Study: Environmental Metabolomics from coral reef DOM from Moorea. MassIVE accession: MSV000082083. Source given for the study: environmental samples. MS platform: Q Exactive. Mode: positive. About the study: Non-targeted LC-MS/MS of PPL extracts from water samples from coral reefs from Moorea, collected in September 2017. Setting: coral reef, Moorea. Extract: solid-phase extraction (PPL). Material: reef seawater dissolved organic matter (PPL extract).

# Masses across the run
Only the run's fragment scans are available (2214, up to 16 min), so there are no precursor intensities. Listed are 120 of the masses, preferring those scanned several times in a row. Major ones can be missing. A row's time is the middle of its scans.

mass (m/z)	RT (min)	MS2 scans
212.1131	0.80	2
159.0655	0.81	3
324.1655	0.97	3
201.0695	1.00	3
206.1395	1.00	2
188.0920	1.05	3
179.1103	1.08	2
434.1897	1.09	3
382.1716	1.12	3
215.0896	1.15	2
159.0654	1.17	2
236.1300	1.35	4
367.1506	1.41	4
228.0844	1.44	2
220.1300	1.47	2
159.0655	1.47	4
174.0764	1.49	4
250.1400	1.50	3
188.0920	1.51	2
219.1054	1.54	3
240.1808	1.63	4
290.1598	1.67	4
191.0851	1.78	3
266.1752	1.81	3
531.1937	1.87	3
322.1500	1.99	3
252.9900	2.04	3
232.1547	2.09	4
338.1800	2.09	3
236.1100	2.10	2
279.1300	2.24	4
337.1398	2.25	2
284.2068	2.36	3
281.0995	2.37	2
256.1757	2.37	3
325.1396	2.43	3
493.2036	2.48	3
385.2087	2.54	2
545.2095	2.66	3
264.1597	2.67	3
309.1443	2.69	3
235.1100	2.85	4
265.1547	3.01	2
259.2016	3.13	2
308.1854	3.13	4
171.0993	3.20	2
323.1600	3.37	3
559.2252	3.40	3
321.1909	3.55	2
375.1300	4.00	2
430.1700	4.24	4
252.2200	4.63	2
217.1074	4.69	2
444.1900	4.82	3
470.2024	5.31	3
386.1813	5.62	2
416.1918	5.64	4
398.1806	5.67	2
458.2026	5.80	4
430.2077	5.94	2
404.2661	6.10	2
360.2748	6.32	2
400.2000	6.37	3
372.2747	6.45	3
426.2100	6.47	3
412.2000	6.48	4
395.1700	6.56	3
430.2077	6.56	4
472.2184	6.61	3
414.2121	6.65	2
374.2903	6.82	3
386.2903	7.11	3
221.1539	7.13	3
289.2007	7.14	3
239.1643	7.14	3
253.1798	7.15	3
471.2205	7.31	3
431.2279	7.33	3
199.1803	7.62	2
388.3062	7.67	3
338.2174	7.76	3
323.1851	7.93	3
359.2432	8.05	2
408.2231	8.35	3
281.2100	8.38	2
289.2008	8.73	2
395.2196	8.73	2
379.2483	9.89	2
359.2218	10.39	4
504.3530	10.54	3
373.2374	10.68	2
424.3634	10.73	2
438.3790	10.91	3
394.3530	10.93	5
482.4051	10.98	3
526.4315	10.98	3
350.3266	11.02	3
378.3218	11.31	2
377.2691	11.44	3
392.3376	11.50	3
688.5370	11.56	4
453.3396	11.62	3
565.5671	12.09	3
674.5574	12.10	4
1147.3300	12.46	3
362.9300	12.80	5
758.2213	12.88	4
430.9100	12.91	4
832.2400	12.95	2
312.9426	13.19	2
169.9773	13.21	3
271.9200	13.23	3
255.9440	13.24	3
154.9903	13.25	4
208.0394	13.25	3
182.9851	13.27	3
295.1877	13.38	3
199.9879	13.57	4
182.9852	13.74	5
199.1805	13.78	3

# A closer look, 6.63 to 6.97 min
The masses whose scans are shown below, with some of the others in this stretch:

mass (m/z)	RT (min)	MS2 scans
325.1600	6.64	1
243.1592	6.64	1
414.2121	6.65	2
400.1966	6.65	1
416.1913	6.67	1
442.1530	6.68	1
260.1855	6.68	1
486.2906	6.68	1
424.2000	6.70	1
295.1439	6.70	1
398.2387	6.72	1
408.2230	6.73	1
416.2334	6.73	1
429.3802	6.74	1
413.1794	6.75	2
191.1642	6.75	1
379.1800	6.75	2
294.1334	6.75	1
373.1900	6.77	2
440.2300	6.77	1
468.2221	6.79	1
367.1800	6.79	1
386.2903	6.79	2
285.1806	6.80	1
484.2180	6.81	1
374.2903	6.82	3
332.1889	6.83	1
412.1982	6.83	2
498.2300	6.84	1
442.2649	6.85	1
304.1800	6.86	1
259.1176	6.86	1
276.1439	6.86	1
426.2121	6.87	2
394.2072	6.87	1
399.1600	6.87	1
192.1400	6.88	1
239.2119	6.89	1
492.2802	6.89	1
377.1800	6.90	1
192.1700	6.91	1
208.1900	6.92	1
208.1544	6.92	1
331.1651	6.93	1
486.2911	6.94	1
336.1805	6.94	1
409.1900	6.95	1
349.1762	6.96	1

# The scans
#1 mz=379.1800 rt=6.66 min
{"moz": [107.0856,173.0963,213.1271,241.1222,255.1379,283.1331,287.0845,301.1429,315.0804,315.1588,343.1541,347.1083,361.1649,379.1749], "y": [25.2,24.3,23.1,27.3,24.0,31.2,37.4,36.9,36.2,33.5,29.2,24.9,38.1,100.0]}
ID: Reads as calcium adduct ion (CaC16H34NO4Cl+). Estimated probability 0.55.

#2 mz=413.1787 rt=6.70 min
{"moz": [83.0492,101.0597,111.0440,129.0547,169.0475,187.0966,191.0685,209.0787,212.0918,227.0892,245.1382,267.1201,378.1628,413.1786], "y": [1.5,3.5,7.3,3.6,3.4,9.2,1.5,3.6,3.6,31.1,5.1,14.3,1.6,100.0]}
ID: Ion C18H30NaO9+, likely [M+Na]+ of C18H30O9; structure open. Estimated probability 0.94.
Assigned peaks:
m/z 83.0492 C5H7O+
m/z 101.0597 C5H9O2+
m/z 111.0440 C6H7O2+
m/z 129.0547 C6H9O3+
m/z 169.0475 C6H10NaO4+
m/z 187.0966 C9H15O4+
m/z 191.0685 C9H12NaO3+
m/z 209.0787 C9H14NaO4+
m/z 227.0892 C9H16NaO5+ (loss of C9H14O4)
m/z 245.1382 C12H21O5+ (loss of C6H9NaO4)
m/z 267.1201 C12H20NaO5+ (loss of C6H10O4)
m/z 413.1786 precursor

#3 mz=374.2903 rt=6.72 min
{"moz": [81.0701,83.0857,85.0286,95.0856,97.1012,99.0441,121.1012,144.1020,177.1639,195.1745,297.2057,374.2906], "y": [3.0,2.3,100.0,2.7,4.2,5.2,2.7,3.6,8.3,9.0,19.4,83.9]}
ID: Level 3: CAR 13:0;O | C20H39NO5 | [M+H]+.
Assigned peaks:
m/z 85.0286 C4H5O2+
m/z 97.1012 C7H13+
m/z 99.0441 C5H7O2+
m/z 177.1639 C13H21+
m/z 195.1745 C13H23O+ (loss of C7H17NO4)
m/z 297.2057 C17H29O4+
m/z 374.2906 precursor

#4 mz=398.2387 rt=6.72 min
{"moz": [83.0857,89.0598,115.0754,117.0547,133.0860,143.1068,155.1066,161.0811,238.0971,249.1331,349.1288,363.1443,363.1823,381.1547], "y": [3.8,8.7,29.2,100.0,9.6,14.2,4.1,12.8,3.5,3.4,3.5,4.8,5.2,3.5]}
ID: Ion C17H36NO9+, likely [M+NH4]+ of C17H32O9; structure open. Estimated probability 0.92.
Possible structures for C17H32O9 [M+NH4]+ (probability):
C=COCCOCCOCCOCCOCCOCCOCC(=O)OC (0.44)
C=COCCOCCOCCOCCOCCOCCOCCC(=O)O (0.05)
CCCC(=O)OCCOCCOCCOCCOCCOCC(=O)OC (0.03)
other (0.48)
Assigned peaks:
m/z 89.0598 C4H9O2+
m/z 115.0754 C6H11O2+
m/z 117.0547 C5H9O3+
m/z 133.0860 C6H13O3+
m/z 143.1068 C8H15O2+
m/z 155.1066 C9H15O2+
m/z 161.0811 C7H13O4+

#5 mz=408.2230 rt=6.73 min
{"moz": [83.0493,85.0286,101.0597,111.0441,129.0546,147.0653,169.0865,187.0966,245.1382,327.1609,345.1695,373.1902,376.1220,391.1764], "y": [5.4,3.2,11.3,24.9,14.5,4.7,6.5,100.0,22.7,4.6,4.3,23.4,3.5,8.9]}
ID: Appears at about the same time as scan 2, and together they fit one molecule, C18H30O9, as [M+Na]+ there and [M+NH4]+ here. That would make the ion C18H34NO9+.
Possible structures for C18H30O9 [M+NH4]+ (probability):
CC(COC(=O)CCCCC(=O)O)OCC(C)OC(=O)CCCCC(=O)O (0.19)
CC(COCC(C)OC(=O)CCCCC(=O)O)OC(=O)CCCCC(=O)O (in silico) (0.08)
other (0.73)
Assigned peaks:
m/z 83.0493 C5H7O+
m/z 101.0597 C5H9O2+
m/z 111.0441 C6H7O2+
m/z 129.0546 C6H9O3+
m/z 147.0653 C6H11O4+
m/z 169.0865 C9H13O3+
m/z 187.0966 C9H15O4+
m/z 245.1382 C12H21O5+ (loss of C6H13NO4)

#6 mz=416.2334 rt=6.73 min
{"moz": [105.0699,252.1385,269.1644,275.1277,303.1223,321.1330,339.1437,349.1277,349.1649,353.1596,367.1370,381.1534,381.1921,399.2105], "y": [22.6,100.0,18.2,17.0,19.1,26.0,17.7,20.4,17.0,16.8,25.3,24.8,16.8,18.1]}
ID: Ion C26H30N3O2+, likely [M+H]+ of C26H29N3O2; structure open.

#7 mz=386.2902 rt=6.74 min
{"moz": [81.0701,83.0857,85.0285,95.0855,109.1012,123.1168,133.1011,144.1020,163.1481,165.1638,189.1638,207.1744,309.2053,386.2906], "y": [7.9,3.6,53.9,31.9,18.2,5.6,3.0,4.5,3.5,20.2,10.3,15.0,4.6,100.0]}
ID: Fragments are those of a acylcarnitine. Mass fits CAR 14:1;O, C21H39NO5, as [M+H]+.
Assigned peaks:
m/z 81.0701 C6H9+
m/z 83.0857 C6H11+
m/z 85.0285 C4H5O2+
m/z 95.0855 C7H11+
m/z 109.1012 C8H13+
m/z 123.1168 C9H15+
m/z 133.1011 C10H13+
m/z 144.1020 C7H14NO2+
m/z 163.1481 C12H19+
m/z 165.1638 C12H21+
m/z 189.1638 C14H21+
m/z 207.1744 C14H23O+ (loss of C7H17NO4)
m/z 386.2906 precursor

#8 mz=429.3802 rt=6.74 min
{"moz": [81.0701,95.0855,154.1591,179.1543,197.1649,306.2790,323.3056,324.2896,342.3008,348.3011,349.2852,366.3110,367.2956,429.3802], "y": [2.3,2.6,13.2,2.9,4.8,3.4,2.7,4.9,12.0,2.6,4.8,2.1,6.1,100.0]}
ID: By mass alone: 154.1591 C10H20N+, 95.0855 C7H11+, 81.0701 C6H9+. Candidate ion formulas, none certain: C23H49N4O3+, score 0.14. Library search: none.

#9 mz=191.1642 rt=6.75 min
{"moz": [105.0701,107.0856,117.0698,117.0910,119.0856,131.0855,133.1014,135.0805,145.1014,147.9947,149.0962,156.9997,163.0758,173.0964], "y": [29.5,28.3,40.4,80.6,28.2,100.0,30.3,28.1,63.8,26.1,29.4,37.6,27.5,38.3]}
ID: Ion C10H23O3+, likely [M+H]+ of C10H22O3; structure open. Much of the strong signal is not assigned to this ion.

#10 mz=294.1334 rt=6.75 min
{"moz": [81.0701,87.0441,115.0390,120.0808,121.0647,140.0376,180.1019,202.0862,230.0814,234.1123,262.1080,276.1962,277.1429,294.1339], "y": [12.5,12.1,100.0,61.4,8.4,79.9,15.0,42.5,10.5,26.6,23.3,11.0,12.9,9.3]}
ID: [M+H]+ of C15H19NO5, probably COC(=O)CCC(=O)NC(Cc1ccccc1)C(=O)OC. Estimated probability 0.70. Likely class: Carboxylic acids and derivatives.
Possible structures for C15H19NO5 [M+H]+ (probability):
COC(=O)CCC(=O)NC(Cc1ccccc1)C(=O)OC (0.70)
other (0.30)
Assigned peaks:
m/z 81.0701 C6H9+
m/z 87.0441 C4H7O2+ (piece *CCC(=O)OC)
m/z 115.0390 C5H7O3+ (piece *C(=O)CCC(=O)OC)
m/z 120.0808 C8H10N+ phenylalanine immonium
m/z 121.0647 C8H9O+ (loss of C7H11NO4)
m/z 180.1019 C10H14NO2+ (piece *NC(Cc1ccccc1)C(=O)OC)
m/z 202.0862 C12H12NO2+ (loss of C3H8O3)
m/z 230.0814 C13H12NO3+
m/z 234.1123 C13H16NO3+ (loss of C2H4O2)
m/z 262.1080 C14H16NO4+ (loss of CH4O)
m/z 294.1339 precursor

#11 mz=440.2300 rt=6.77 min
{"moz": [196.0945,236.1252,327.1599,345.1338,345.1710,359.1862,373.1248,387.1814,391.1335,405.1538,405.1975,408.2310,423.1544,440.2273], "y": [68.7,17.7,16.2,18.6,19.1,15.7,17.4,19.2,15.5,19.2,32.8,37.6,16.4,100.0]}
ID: Ion C22H34NO8+, likely [M+NH4]+ of C22H30O8; structure open.

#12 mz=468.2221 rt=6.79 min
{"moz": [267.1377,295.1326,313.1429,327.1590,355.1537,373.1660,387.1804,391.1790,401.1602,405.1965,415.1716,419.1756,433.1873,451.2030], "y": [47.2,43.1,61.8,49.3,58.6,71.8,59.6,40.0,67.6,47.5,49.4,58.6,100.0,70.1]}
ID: Ion C23H34NO9+, likely [M+NH4]+ of C23H30O9; structure open. Estimated probability 0.95.
Assigned peaks:
m/z 327.1590 C20H23O4+
m/z 355.1537 C21H23O5+
m/z 373.1660 C21H25O6+
m/z 387.1804 C22H27O6+
m/z 401.1602 C22H25O7+
m/z 433.1873 C23H29O8+ (loss of H2O + NH3)

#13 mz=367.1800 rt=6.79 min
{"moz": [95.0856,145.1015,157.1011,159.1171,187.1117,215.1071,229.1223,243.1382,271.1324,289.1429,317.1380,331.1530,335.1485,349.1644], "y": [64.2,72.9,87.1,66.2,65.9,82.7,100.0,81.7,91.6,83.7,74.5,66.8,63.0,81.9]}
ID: Reads as calcium adduct ion (CaC18H31O5+). Estimated probability 0.52.

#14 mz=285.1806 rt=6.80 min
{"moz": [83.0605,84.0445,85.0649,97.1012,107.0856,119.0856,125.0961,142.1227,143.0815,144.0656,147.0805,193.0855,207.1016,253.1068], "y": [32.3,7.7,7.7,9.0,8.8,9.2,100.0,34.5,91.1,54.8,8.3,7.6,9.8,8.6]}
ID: Ion C14H25N2O4+, likely [M+H]+ of C14H24N2O4; structure open. Estimated probability 0.80.
Possible structures for C14H24N2O4 [M+H]+ (probability):
CCCCCC=CC(=O)NC(CCC(N)=O)C(=O)OC (in silico) (0.10)
other (0.90)
Assigned peaks:
m/z 83.0605 C4H7N2+
m/z 84.0445 C4H6NO+
m/z 97.1012 C7H13+ (loss of C7H12N2O4)
m/z 107.0856 C8H11+ (loss of C6H14N2O4)
m/z 119.0856 C9H11+ (loss of C5H14N2O4)
m/z 125.0961 C8H13O+ (loss of C6H12N2O3)
m/z 142.1227 C8H16NO+ (loss of C6H9NO3)
m/z 143.0815 C6H11N2O2+ (loss of C8H14O2)
m/z 144.0656 C6H10NO3+ (loss of C8H15NO)
m/z 147.0805 C10H11O+
m/z 193.0855 C11H13O3+
m/z 207.1016 C12H15O3+

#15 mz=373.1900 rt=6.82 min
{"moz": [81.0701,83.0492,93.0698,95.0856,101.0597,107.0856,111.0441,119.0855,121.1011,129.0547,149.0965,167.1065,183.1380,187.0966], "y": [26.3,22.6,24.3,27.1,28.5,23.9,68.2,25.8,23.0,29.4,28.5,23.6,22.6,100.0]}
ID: Possibly a dimer of the ion at 187.0966. By mass alone: 149.0965 C10H13O+, 129.0547 C6H9O3+, 121.1011 C9H13+, 119.0855 C9H11+, 111.0441 C6H7O2+, 107.0856 C8H11+, 101.0597 C5H9O2+, 95.0856 C7H11+, 93.0698 C7H9+, 83.0492 C5H7O+, 81.0701 C6H9+. No confident formula. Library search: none.

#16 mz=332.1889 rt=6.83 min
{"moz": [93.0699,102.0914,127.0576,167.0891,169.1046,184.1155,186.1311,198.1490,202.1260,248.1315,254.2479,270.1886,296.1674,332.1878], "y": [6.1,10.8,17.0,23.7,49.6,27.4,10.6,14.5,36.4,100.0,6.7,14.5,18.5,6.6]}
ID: Ion formula C16H30NO4S+; adduct and structure open. Estimated probability 0.97.
Assigned peaks:
m/z 93.0699 C7H9+
m/z 102.0914 C5H12NO+
m/z 127.0576 C7H11S+
m/z 167.0891 C10H15S+ (loss of C6H15NO4)
m/z 169.1046 C10H17S+ (loss of C6H13NO4)
m/z 184.1155 C10H18NS+ (loss of C6H12O4)
m/z 186.1311 C10H20NS+ (loss of C6H10O4)
m/z 198.1490 C11H20NO2+ (loss of C5H10O2S)
m/z 202.1260 C10H20NOS+ (loss of C6H10O3)
m/z 248.1315 C11H22NO3S+ (loss of C5H8O)
m/z 270.1886 C15H28NOS+ (loss of CH2O3)
m/z 296.1674 C16H26NO2S+ (loss of 2 H2O)
m/z 332.1878 precursor

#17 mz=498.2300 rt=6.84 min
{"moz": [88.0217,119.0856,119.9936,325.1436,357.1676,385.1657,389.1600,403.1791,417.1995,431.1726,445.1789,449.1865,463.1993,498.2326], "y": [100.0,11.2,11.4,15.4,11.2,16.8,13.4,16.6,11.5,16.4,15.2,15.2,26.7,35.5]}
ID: By mass alone: 119.0856 C9H11+. No confident formula. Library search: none.

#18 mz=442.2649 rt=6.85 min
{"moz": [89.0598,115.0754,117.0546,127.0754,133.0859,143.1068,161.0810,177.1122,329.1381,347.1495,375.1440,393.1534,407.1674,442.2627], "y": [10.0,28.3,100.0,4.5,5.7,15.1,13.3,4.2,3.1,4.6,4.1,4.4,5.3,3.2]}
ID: Ion C19H40NO10+, likely [M+NH4]+ of C19H36O10; structure open. Estimated probability 0.88. Likely class: Carboxylic acids and derivatives.
Assigned peaks:
m/z 89.0598 C4H9O2+
m/z 115.0754 C6H11O2+
m/z 117.0546 C5H9O3+
m/z 127.0754 C7H11O2+
m/z 133.0859 C6H13O3+
m/z 143.1068 C8H15O2+
m/z 161.0810 C7H13O4+
m/z 177.1122 C8H17O4+
m/z 442.2627 precursor

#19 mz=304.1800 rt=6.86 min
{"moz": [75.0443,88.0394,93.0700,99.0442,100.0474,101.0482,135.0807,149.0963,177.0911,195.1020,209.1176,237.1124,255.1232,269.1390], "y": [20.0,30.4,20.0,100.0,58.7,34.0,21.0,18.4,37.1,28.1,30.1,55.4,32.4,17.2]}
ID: By mass alone: 99.0442 C5H7O2+, 93.0700 C7H9+, 88.0394 C3H6NO2+, 75.0443 C3H7O2+. No confident formula. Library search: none.

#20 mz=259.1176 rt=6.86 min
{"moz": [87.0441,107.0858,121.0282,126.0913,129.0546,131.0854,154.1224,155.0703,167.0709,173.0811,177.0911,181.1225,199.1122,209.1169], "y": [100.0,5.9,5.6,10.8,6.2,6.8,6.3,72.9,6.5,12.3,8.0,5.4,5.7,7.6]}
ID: Ion C12H19O6+, likely [M+H]+ of C12H18O6; structure open. Estimated probability 0.85.
Assigned peaks:
m/z 87.0441 C4H7O2+ (loss of C8H12O4)
m/z 107.0858 C8H11+ (loss of C4H8O6)
m/z 121.0282 C7H5O2+
m/z 129.0546 C6H9O3+ (loss of C6H10O3)
m/z 131.0854 C10H11+
m/z 155.0703 C8H11O3+ (loss of C4H8O3)
m/z 167.0709 C9H11O3+ (loss of C3H8O3)
m/z 173.0811 C8H13O4+ (loss of C4H6O2)
m/z 177.0911 C11H13O2+
m/z 181.1225 C11H17O2+ (loss of CH2O4)

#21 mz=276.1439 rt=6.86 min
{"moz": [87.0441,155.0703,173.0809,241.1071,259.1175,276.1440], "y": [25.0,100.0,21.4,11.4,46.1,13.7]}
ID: Appears at about the same time as scan 20, and together they fit one molecule, C12H18O6, as [M+H]+ there and [M+NH4]+ here. The ion is then C12H22NO6+.
Assigned peaks:
m/z 87.0441 C4H7O2+ (loss of C8H15NO4)
m/z 155.0703 C8H11O3+ (loss of C4H11NO3)
m/z 173.0809 C8H13O4+ (loss of C4H9NO2)
m/z 241.1071 C12H17O5+ (loss of H2O + NH3)
m/z 259.1175 C12H19O6+ (loss of NH3)
m/z 276.1440 precursor

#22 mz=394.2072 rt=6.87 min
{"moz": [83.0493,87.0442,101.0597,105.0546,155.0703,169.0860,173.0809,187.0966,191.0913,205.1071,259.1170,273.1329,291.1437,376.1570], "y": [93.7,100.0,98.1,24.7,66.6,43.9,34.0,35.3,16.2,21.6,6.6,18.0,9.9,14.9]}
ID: Ion C17H32NO9+, likely [M+NH4]+ of C17H28O9; structure open. Estimated probability 1.00.
Possible structures for C17H28O9 [M+NH4]+ (probability):
CCC(O)CC(=O)OC(C)CC(=O)OC(C)CC(=O)OC(C)CC(=O)O (in silico) (0.09)
COC(=O)CC(C)OC(=O)CC(C)OC(=O)CC(C)OC(=O)CC(C)O (in silico) (0.03)
other (0.88)
Assigned peaks:
m/z 83.0493 C5H7O+
m/z 87.0442 C4H7O2+
m/z 101.0597 C5H9O2+
m/z 105.0546 C4H9O3+
m/z 155.0703 C8H11O3+
m/z 169.0860 C9H13O3+
m/z 173.0809 C8H13O4+
m/z 187.0966 C9H15O4+
m/z 191.0913 C8H15O5+
m/z 205.1071 C9H17O5+ (loss of C8H15NO4)
m/z 259.1170 C12H19O6+ (loss of C5H13NO3)
m/z 273.1329 C13H21O6+ (loss of C4H11NO3)
m/z 291.1437 C13H23O7+ (loss of C4H9NO2)

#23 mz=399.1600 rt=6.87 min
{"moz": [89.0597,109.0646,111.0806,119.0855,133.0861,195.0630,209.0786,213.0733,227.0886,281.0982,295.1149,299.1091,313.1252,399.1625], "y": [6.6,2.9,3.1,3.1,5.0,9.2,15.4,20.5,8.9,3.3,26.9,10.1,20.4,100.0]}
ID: By mass alone: 133.0861 C6H13O3+, 119.0855 C9H11+, 111.0806 C7H11O+, 109.0646 C7H9O+, 89.0597 C4H9O2+. No confident formula. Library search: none.

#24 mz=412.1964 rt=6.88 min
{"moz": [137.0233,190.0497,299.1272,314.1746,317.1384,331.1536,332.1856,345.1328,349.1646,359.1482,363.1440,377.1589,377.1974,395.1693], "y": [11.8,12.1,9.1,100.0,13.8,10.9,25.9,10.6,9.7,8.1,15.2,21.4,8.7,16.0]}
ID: Ion formula C20H30NO8+; adduct and structure open. Estimated probability 0.93.
Assigned peaks:
m/z 137.0233 C7H5O3+
m/z 190.0497 C10H8NO3+
m/z 299.1272 C18H19O4+
m/z 314.1746 C19H24NO3+
m/z 317.1384 C18H21O5+
m/z 331.1536 C19H23O5+
m/z 332.1856 C19H26NO4+ (loss of CH4O4)
m/z 345.1328 C19H21O6+
m/z 349.1646 C19H25O6+ (loss of CH5NO2)
m/z 359.1482 C20H23O6+ (loss of 2 H2O + NH3)
m/z 363.1440 C19H23O7+
m/z 377.1589 C20H25O7+ (loss of H2O + NH3)
m/z 395.1693 C20H27O8+ (loss of NH3)

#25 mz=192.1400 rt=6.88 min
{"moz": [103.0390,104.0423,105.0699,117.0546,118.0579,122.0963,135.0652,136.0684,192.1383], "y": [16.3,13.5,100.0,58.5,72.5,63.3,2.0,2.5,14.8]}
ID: Ion C12H18NO+, likely [M+H]+ of C12H17NO; structure open. Estimated probability 0.91.
Possible structures for C12H17NO [M+H]+ (probability):
C4 0 N-Acyl 2-phenylethylamine, CCCC(=O)NCCc1ccccc1 (0.19)
N-Phenethylisobutyramide, CC(C)C(=O)NCCc1ccccc1 (0.11)
other (0.70)
Assigned peaks:
m/z 105.0699 C8H9+ (loss of C4H9NO)
m/z 122.0963 C8H12N+ (loss of C4H6O)
m/z 192.1383 precursor

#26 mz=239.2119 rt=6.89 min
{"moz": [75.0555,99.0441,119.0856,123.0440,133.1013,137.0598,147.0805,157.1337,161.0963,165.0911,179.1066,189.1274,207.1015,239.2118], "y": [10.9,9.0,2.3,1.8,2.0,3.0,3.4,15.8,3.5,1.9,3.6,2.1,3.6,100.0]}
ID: Tentative composition C14H27N2O+. A better scan would help confirm this.

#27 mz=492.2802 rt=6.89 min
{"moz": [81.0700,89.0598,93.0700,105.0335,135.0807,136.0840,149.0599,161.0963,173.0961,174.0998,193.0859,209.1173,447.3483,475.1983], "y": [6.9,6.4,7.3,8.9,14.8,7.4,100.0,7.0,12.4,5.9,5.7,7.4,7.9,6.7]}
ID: Tentative composition C23H42NO10+. This spectrum alone may not be enough to confirm it. Estimated probability 0.60.
Possible structures for C23H38O10 [M+NH4]+ (probability):
O=C(OCCOCCOCCOCCOCCOCCOCCOCCO)c1ccccc1 (0.37)
other (0.63)
Assigned peaks:
m/z 81.0700 C6H9+
m/z 89.0598 C4H9O2+
m/z 93.0700 C7H9+
m/z 105.0335 C7H5O+
m/z 135.0807 C9H11O+
m/z 149.0599 C9H9O2+
m/z 161.0963 C11H13O+
m/z 173.0961 C12H13O+
m/z 193.0859 C11H13O3+
m/z 209.1173 C12H17O3+

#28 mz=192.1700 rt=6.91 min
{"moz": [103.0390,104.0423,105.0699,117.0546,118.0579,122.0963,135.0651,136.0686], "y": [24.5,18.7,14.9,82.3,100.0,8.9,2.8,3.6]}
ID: No confident formula. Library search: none.

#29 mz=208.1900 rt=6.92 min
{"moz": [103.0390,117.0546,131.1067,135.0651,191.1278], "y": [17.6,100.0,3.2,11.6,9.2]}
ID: Tentative composition C10H26NO3+. A better scan would help confirm this. Much of the strong signal is not assigned to this ion.

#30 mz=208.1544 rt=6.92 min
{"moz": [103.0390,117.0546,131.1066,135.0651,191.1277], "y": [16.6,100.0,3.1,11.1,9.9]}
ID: Ion C9H22NO4+, likely [M+NH4]+ of C9H18O4; structure open. Much of the strong signal is not assigned to this ion.

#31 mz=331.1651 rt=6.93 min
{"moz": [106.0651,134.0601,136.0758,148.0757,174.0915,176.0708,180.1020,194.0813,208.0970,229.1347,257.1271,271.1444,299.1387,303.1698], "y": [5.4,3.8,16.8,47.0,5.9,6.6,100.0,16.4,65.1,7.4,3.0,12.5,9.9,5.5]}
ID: Ion formula C18H23N2O4+; adduct and structure open. Estimated probability 1.00.
Assigned peaks:
m/z 106.0651 C7H8N+
m/z 136.0758 C8H10NO+ (loss of C10H13NO3)
m/z 148.0757 C9H10NO+ (loss of C9H13NO3)
m/z 174.0915 C11H12NO+ (loss of C7H11NO3)
m/z 176.0708 C10H10NO2+ (loss of C8H13NO2)
m/z 180.1020 C10H14NO2+ (loss of C8H9NO2)
m/z 194.0813 C10H12NO3+ (loss of C8H11NO)
m/z 208.0970 C11H14NO3+ (loss of C7H9NO)
m/z 229.1347 C14H17N2O+ (loss of C4H6O3)
m/z 271.1444 C16H19N2O2+ (loss of C2H4O2)
m/z 299.1387 C17H19N2O3+ (loss of CH4O)
m/z 303.1698 C17H23N2O3+ (loss of CO)

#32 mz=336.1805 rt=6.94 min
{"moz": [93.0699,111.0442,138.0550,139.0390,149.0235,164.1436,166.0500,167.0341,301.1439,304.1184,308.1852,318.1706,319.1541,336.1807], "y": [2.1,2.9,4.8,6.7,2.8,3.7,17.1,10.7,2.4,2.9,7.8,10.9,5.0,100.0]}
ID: Ion formula C18H26NO5+; adduct and structure open. Estimated probability 0.99.
Assigned peaks:
m/z 93.0699 C7H9+
m/z 111.0442 C6H7O2+
m/z 138.0550 C7H8NO2+ (loss of C11H18O3)
m/z 139.0390 C7H7O3+ (loss of C11H19NO2)
m/z 149.0235 C8H5O3+ (loss of C10H21NO2)
m/z 164.1436 C11H18N+ (loss of C7H8O5)
m/z 166.0500 C8H8NO3+ (loss of C10H18O2)
m/z 167.0341 C8H7O4+ (loss of C10H19NO)
m/z 301.1439 C18H21O4+ (loss of H2O + NH3)
m/z 308.1852 C17H26NO4+ (loss of CO)
m/z 318.1706 C18H24NO4+ (loss of H2O)
m/z 319.1541 C18H23O5+ (loss of NH3)
m/z 336.1807 precursor

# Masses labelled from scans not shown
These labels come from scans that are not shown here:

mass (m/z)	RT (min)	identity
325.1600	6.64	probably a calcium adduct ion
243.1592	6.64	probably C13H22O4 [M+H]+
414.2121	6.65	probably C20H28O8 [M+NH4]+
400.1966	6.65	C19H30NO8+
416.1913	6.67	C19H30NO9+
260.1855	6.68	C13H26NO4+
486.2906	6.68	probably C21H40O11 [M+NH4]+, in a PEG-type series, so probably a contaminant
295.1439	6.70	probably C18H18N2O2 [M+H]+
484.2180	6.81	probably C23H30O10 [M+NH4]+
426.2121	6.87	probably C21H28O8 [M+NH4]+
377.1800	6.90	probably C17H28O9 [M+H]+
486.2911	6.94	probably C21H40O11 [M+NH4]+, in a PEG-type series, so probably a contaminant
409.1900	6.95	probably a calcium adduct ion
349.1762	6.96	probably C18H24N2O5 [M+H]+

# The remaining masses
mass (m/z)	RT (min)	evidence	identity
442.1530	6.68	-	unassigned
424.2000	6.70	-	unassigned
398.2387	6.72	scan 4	probably C17H32O9 [M+NH4]+, in a PEG-type series, so probably a contaminant
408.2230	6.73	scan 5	probably C18H30O9 [M+NH4]+
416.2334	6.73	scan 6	probably C26H29N3O2 [M+H]+
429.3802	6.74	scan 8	unassigned
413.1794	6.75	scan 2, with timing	probably [M+Na]+ of the molecule that gives 408.2230 (C18H30O9)
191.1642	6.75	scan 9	probably C10H22O3 [M+H]+ (the spectrum may be mixed)
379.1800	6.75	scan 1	probably a calcium adduct ion
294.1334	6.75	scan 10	likely COC(=O)CCC(=O)NC(Cc1ccccc1)C(=O)OC, C15H19NO5 [M+H]+
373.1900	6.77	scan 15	unassigned
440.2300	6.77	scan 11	probably C22H30O8 [M+NH4]+
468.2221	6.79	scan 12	probably C23H30O9 [M+NH4]+
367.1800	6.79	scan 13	probably a calcium adduct ion
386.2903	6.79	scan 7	CAR 14:1;O, C21H39NO5 [M+H]+
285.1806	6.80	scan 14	probably C14H24N2O4 [M+H]+
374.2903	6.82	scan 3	CAR 13:0;O, C20H39NO5 [M+H]+
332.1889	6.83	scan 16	C16H30NO4S+
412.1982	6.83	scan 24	C20H30NO8+
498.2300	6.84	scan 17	unassigned
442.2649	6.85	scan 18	probably C19H36O10 [M+NH4]+, in a PEG-type series, so probably a contaminant
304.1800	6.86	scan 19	unassigned
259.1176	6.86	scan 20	probably C12H18O6 [M+H]+
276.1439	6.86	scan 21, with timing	probably [M+NH4]+ of the molecule that gives 259.1176 (C12H18O6)
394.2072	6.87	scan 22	probably C17H28O9 [M+NH4]+
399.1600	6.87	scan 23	unassigned
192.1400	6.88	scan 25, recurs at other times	probably C12H17NO [M+H]+ (perhaps background, or a peak's tail)
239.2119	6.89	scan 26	tentatively C14H27N2O+
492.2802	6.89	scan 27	tentatively C23H42NO10+
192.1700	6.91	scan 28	unassigned
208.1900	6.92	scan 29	tentatively C10H26NO3+ (the spectrum may be mixed)
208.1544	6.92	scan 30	probably C9H18O4 [M+NH4]+ (the spectrum may be mixed)
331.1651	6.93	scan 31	C18H23N2O4+
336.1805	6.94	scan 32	C18H26NO5+

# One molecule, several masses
- At 6.73 min, 2 masses probably come from one molecule, C18H30O9: 408.2230 [M+NH4]+ and 413.1794 [M+Na]+.
- At 6.86 min, 2 masses probably come from one molecule, C12H18O6: 259.1176 [M+H]+ and 276.1439 [M+NH4]+.